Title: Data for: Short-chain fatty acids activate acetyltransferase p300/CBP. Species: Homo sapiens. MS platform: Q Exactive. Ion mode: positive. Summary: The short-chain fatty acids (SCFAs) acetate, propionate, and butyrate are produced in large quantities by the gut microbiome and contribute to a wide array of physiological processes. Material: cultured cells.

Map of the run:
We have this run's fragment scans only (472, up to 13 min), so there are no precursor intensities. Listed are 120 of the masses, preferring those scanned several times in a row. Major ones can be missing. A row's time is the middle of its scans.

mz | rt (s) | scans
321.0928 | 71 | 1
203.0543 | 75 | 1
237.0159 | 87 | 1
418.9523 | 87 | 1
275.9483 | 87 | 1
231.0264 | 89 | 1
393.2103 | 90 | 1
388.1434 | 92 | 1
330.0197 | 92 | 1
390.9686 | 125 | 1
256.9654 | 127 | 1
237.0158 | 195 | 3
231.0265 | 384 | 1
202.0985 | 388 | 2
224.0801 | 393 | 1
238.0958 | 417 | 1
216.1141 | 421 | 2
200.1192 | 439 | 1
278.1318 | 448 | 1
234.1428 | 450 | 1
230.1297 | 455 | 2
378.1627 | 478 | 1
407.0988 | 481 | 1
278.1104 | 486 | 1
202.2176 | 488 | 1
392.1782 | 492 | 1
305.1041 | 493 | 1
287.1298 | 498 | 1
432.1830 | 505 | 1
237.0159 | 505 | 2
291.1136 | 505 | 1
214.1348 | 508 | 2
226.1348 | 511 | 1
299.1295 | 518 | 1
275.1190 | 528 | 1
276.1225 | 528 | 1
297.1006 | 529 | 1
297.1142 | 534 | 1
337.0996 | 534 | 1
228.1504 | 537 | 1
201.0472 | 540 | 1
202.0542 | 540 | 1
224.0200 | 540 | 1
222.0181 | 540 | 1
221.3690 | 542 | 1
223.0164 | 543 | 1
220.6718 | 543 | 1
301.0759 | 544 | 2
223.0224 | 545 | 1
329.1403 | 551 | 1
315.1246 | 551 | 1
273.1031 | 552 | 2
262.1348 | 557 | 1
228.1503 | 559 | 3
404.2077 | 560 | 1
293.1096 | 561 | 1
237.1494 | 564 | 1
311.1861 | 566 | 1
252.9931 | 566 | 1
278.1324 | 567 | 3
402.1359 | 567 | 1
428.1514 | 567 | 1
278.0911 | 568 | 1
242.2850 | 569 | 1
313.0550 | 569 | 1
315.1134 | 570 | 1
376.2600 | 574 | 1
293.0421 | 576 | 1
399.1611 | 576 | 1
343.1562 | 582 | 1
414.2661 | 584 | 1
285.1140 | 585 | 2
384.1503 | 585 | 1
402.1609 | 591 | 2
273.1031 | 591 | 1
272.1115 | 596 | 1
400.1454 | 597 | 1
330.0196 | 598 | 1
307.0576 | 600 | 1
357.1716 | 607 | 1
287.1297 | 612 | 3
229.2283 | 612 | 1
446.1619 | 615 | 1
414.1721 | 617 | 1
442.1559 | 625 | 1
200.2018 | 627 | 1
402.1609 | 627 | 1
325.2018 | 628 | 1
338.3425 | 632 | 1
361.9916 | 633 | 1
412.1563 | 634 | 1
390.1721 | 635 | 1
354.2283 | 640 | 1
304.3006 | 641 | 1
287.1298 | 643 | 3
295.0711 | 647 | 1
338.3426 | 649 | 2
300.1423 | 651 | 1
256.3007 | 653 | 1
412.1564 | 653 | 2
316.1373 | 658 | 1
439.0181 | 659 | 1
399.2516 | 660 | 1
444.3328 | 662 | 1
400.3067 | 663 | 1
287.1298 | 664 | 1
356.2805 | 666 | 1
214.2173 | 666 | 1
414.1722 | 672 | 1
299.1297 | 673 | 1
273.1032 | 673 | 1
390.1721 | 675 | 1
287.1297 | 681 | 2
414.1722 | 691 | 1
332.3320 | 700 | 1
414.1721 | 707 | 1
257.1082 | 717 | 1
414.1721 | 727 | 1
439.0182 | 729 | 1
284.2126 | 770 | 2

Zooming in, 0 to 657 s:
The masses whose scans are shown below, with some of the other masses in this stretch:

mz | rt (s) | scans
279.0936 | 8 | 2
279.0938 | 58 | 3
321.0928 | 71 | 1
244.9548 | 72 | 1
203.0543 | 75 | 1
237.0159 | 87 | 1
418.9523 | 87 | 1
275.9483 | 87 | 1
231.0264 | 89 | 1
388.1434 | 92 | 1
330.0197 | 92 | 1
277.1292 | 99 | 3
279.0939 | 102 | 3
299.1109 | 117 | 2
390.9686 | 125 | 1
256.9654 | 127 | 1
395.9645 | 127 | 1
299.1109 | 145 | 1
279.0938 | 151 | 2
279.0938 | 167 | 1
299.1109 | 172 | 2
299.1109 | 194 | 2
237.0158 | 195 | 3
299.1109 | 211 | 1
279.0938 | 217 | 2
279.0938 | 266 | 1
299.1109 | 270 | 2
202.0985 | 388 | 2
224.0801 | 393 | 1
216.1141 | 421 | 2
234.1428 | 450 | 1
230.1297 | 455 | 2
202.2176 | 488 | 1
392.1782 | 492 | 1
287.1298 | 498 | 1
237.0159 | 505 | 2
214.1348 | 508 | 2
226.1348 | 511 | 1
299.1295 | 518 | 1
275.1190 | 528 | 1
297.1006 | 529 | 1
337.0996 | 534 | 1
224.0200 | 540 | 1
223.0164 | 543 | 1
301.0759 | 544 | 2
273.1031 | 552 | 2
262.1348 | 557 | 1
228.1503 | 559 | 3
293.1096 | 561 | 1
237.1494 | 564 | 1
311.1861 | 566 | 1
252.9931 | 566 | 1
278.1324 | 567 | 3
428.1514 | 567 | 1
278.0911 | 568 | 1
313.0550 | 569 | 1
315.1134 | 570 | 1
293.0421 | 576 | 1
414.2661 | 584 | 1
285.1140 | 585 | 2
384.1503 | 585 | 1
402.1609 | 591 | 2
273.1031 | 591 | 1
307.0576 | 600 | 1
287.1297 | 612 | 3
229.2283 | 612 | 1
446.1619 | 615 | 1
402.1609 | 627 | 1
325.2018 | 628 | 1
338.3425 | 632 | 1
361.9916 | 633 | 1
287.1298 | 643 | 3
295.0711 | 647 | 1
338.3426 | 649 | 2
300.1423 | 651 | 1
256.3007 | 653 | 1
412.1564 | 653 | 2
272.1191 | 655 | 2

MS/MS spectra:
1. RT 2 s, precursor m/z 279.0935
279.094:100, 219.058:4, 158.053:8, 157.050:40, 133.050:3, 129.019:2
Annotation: Ion formula probably C18H16OP+.

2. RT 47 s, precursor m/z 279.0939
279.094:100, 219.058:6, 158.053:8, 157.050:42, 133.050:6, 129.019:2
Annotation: Ion formula probably C18H16OP+.

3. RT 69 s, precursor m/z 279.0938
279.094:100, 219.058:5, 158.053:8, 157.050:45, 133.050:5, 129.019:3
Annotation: Ion formula probably C18H16OP+.

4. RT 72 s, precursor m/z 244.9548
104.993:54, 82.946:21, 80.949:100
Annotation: Reads as inorganic or metal-containing ion.

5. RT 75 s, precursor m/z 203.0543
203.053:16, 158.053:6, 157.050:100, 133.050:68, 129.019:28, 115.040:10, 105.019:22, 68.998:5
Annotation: Fragments with one fitting formula: 157.050 C7H9O4+, 133.050 C5H9O4+, 129.019 C5H5O4+, 115.040 C5H7O3+, 105.019 C3H5O4+. No confident formula. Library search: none.

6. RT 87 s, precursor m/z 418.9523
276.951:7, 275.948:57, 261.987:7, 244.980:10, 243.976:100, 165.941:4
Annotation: Reads as inorganic or metal-containing ion.

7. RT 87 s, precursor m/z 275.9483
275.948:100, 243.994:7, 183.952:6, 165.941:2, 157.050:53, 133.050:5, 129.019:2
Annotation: No confident formula. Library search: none.

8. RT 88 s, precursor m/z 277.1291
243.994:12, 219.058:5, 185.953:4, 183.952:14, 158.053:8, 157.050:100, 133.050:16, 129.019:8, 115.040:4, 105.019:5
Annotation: [M+H]+ of C12H20O7; probably Triethyl citrate, CCOC(=O)CC(O)(CC(=O)OCC)C(=O)OCC or a near isomer.
Annotated peaks: m/z 105.019 C3H5O4+ | m/z 115.040 C5H7O3+ | m/z 129.019 C5H5O4+ | m/z 133.050 C5H9O4+ | m/z 157.050 C7H9O4+
Structure candidates for C12H20O7 [M+H]+, most likely first: 37% Triethyl citrate, CCOC(=O)CC(O)(CC(=O)OCC)C(=O)OCC | 63% something else

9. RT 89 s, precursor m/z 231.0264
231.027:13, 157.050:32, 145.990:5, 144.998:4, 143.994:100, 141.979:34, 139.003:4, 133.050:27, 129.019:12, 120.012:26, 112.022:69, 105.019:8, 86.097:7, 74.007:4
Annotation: [M+H]+ of C8H10N2O2S2; a weak lead is 2-amino-3-(pyridin-2-yldisulfanyl)propanoic acid, NC(CSSc1ccccn1)C(=O)O or something close to it.
Annotated peaks: m/z 74.007 C2H4NS+ | m/z 112.022 C5H6NS+ | m/z 120.012 C3H6NO2S+ | m/z 141.979 C5H4NS2+ (C3H7NO2 lost) | m/z 143.994 C5H6NS2+ (C3H5NO2 lost) | m/z 231.027 C8H11N2O2S2+ precursor
Structure candidates for C8H10N2O2S2 [M+H]+, most likely first: 42% 2-amino-3-(pyridin-2-yldisulfanyl)propanoic acid, NC(CSSc1ccccn1)C(=O)O | 58% something else

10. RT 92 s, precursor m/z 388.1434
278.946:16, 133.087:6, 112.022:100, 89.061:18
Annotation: Fragments with one fitting formula: 133.087 C6H13O3+. Formula candidates: C17H26NO7S+, score 0.19. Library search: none.

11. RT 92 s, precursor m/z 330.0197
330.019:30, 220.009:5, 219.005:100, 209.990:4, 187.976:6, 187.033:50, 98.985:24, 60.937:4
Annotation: No confident formula. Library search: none.

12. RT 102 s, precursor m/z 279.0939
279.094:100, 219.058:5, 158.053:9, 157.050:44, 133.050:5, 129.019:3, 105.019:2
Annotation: Ion formula probably C18H16OP+.

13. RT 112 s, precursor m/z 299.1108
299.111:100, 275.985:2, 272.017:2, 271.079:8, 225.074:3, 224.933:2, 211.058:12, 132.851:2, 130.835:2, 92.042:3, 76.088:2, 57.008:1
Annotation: Tentatively Triethyl citrate, CCOC(=O)CC(O)(CC(=O)OCC)C(=O)OCC (C12H20O7, [M+Na]+). Likely class: Carboxylic acids and derivatives. This scan alone may not settle the call.
Annotated peaks: m/z 211.058 C8H12NaO5+ (C4H8O2 lost) | m/z 225.074 C9H14NaO5+ (C3H6O2 lost) | m/z 271.079 C10H16NaO7+ (C2H4 lost) | m/z 299.111 C12H20NaO7+ precursor
Structure candidates for C12H20O7 [M+Na]+, most likely first: 63% Triethyl citrate, CCOC(=O)CC(O)(CC(=O)OCC)C(=O)OCC | 37% something else

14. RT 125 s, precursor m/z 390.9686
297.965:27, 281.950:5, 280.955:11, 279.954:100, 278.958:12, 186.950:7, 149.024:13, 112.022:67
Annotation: Reads as inorganic or metal-containing ion.

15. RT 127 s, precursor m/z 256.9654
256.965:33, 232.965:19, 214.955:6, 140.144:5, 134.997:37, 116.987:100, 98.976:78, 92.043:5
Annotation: Reads as inorganic or metal-containing ion.

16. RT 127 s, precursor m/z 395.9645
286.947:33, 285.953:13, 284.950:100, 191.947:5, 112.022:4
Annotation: Reads as inorganic or metal-containing ion.

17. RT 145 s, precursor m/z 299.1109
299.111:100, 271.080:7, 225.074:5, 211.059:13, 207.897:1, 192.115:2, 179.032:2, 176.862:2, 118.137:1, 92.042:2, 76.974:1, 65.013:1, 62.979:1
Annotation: [M+Na]+ of C12H20O7, probably Triethyl citrate, CCOC(=O)CC(O)(CC(=O)OCC)C(=O)OCC. Likely class: Carboxylic acids and derivatives.
Annotated peaks: m/z 179.032 C7H8NaO4+ | m/z 211.059 C8H12NaO5+ (C4H8O2 lost) | m/z 225.074 C9H14NaO5+ (C3H6O2 lost) | m/z 271.080 C10H16NaO7+ (C2H4 lost) | m/z 299.111 C12H20NaO7+ precursor
Structure candidates for C12H20O7 [M+Na]+, most likely first: 89% Triethyl citrate, CCOC(=O)CC(O)(CC(=O)OCC)C(=O)OCC | 11% something else

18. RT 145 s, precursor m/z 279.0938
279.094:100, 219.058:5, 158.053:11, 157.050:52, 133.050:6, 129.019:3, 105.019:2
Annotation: Ion formula probably C18H16OP+.

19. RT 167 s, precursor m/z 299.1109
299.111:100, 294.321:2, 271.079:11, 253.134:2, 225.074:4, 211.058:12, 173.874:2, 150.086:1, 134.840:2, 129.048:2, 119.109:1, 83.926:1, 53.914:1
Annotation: [M+Na]+ of C12H20O7, probably Triethyl citrate, CCOC(=O)CC(O)(CC(=O)OCC)C(=O)OCC. Likely class: Carboxylic acids and derivatives. This scan alone may not settle the call.
Annotated peaks: m/z 211.058 C8H12NaO5+ (C4H8O2 lost) | m/z 225.074 C9H14NaO5+ (C3H6O2 lost) | m/z 271.079 C10H16NaO7+ (C2H4 lost) | m/z 299.111 C12H20NaO7+ precursor
Structure candidates for C12H20O7 [M+Na]+, most likely first: 83% Triethyl citrate, CCOC(=O)CC(O)(CC(=O)OCC)C(=O)OCC | 17% something else

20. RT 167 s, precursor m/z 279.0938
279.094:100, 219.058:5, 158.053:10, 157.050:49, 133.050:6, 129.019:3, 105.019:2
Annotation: Ion formula probably C18H16OP+.

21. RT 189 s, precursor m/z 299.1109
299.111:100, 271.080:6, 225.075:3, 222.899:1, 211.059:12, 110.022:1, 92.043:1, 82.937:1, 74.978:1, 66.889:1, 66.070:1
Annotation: [M+Na]+ of C12H20O7, probably Triethyl citrate, CCOC(=O)CC(O)(CC(=O)OCC)C(=O)OCC. Likely class: Carboxylic acids and derivatives.
Annotated peaks: m/z 211.059 C8H12NaO5+ (C4H8O2 lost) | m/z 225.075 C9H14NaO5+ (C3H6O2 lost) | m/z 271.080 C10H16NaO7+ (C2H4 lost) | m/z 299.111 C12H20NaO7+ precursor
Structure candidates for C12H20O7 [M+Na]+, most likely first: 89% Triethyl citrate, CCOC(=O)CC(O)(CC(=O)OCC)C(=O)OCC | 11% something else

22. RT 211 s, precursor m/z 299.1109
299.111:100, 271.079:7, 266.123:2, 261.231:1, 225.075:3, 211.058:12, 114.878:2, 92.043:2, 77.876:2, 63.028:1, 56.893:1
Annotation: Tentatively Triethyl citrate, CCOC(=O)CC(O)(CC(=O)OCC)C(=O)OCC (C12H20O7, [M+Na]+). Likely class: Carboxylic acids and derivatives. This scan alone may not settle the call.
Annotated peaks: m/z 211.058 C8H12NaO5+ (C4H8O2 lost) | m/z 225.075 C9H14NaO5+ (C3H6O2 lost) | m/z 271.079 C10H16NaO7+ (C2H4 lost) | m/z 299.111 C12H20NaO7+ precursor
Structure candidates for C12H20O7 [M+Na]+, most likely first: 57% Triethyl citrate, CCOC(=O)CC(O)(CC(=O)OCC)C(=O)OCC | 43% something else

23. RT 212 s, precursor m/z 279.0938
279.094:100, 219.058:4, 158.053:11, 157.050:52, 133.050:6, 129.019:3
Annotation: Ion formula probably C18H16OP+.

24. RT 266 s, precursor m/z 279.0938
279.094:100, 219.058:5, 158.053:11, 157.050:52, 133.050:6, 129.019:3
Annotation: Ion formula probably C18H16OP+.

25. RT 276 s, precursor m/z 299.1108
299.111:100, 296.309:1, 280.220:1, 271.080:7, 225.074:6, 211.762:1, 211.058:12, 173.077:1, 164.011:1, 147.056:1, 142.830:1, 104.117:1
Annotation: [M+Na]+ of C12H20O7, probably Triethyl citrate, CCOC(=O)CC(O)(CC(=O)OCC)C(=O)OCC. Likely class: Carboxylic acids and derivatives.
Annotated peaks: m/z 211.058 C8H12NaO5+ (C4H8O2 lost) | m/z 225.074 C9H14NaO5+ (C3H6O2 lost) | m/z 271.080 C10H16NaO7+ (C2H4 lost) | m/z 299.111 C12H20NaO7+ precursor
Structure candidates for C12H20O7 [M+Na]+, most likely first: 89% Triethyl citrate, CCOC(=O)CC(O)(CC(=O)OCC)C(=O)OCC | 11% something else

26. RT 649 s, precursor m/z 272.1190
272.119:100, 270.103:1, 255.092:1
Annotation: Likely formula C18H13N3 ([M+H]+, ion C18H14N3+).

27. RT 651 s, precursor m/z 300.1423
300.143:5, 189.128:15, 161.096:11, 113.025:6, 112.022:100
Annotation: Formula candidates: C18H22NOS+, score 0.87. Top candidate: [M+H]+ of C18H21NOS. If C18H22NOS+: fragments: 189.128 C13H17O+, 161.096 C11H13O+, 112.022 C5H6NS+. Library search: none.

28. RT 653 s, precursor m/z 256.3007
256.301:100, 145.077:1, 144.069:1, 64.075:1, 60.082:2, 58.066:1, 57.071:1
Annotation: The ion is C17H38N+. Likely class: Organonitrogen compounds. This scan alone may not settle the call.
Annotated peaks: m/z 57.071 C4H9+ | m/z 58.066 C3H8N+ | m/z 60.082 C3H10N+ | m/z 256.301 C17H38N+ precursor

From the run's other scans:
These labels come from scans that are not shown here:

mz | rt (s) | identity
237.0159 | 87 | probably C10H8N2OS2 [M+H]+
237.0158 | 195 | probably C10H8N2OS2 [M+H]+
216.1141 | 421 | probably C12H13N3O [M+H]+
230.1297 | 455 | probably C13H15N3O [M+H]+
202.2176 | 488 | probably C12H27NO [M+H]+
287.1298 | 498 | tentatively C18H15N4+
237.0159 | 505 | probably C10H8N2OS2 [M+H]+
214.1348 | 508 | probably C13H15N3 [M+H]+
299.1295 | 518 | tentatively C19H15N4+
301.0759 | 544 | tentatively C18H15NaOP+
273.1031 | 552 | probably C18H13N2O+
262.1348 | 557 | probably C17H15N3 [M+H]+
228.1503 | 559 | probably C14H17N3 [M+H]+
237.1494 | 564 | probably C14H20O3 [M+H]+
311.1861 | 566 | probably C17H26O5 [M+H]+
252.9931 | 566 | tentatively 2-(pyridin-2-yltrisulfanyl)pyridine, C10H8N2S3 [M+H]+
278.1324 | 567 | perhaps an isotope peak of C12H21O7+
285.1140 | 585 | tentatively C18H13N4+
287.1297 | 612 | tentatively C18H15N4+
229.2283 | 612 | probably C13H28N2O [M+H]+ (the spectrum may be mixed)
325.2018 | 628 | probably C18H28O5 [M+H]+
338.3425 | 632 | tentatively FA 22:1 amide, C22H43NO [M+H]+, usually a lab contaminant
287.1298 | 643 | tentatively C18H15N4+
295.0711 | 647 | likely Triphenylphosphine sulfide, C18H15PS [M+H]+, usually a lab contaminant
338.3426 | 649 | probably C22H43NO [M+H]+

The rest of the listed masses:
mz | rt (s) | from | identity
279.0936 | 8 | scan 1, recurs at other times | tentatively C18H16OP+ (perhaps background, or a peak's tail)
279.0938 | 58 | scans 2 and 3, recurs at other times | tentatively C18H16OP+ (perhaps background, or a peak's tail)
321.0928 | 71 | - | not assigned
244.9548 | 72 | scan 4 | probably an inorganic or metal-containing ion
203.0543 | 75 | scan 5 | not assigned
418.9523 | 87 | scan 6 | probably an inorganic or metal-containing ion
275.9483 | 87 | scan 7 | not assigned
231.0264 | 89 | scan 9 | tentatively 2-amino-3-(pyridin-2-yldisulfanyl)propanoic acid or an isomer, C8H10N2O2S2 [M+H]+
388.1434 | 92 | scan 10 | not assigned
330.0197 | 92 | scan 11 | not assigned
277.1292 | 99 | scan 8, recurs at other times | likely Triethyl citrate or an isomer, C12H20O7 [M+H]+, usually a lab contaminant (perhaps background, or a peak's tail)
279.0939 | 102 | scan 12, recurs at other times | tentatively C18H16OP+ (perhaps background, or a peak's tail)
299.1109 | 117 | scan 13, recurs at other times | tentatively Triethyl citrate, C12H20O7 [M+Na]+, usually a lab contaminant (perhaps background, or a peak's tail)
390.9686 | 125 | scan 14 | probably an inorganic or metal-containing ion
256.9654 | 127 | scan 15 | probably an inorganic or metal-containing ion
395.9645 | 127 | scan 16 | probably an inorganic or metal-containing ion
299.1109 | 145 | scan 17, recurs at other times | likely Triethyl citrate, C12H20O7 [M+Na]+, usually a lab contaminant (perhaps background, or a peak's tail)
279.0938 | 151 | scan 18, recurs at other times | tentatively C18H16OP+ (perhaps background, or a peak's tail)
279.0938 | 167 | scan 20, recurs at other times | tentatively C18H16OP+ (perhaps background, or a peak's tail)
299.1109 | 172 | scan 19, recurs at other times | likely Triethyl citrate, C12H20O7 [M+Na]+, usually a lab contaminant (perhaps background, or a peak's tail)
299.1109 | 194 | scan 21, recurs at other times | likely Triethyl citrate, C12H20O7 [M+Na]+, usually a lab contaminant (perhaps background, or a peak's tail)
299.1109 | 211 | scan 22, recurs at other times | tentatively Triethyl citrate, C12H20O7 [M+Na]+, usually a lab contaminant (perhaps background, or a peak's tail)
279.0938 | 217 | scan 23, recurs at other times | tentatively C18H16OP+ (perhaps background, or a peak's tail)
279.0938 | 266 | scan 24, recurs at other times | tentatively C18H16OP+ (perhaps background, or a peak's tail)
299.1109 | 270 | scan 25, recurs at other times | likely Triethyl citrate, C12H20O7 [M+Na]+, usually a lab contaminant (perhaps background, or a peak's tail)
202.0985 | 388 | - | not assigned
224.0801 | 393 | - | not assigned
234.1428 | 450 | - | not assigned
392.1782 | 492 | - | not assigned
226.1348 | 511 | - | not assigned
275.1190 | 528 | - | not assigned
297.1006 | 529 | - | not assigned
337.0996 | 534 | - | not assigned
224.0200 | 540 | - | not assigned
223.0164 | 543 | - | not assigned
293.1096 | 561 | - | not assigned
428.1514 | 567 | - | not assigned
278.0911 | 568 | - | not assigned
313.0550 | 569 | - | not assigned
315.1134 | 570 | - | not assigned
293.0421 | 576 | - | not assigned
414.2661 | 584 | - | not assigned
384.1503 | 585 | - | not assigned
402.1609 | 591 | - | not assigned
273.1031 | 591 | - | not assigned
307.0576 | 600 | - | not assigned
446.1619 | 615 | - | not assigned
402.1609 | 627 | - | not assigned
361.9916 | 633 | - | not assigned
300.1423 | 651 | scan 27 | not assigned
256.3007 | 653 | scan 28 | probably C17H38N+
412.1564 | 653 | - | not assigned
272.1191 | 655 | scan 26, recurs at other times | probably C18H13N3 [M+H]+ (perhaps background, or a peak's tail)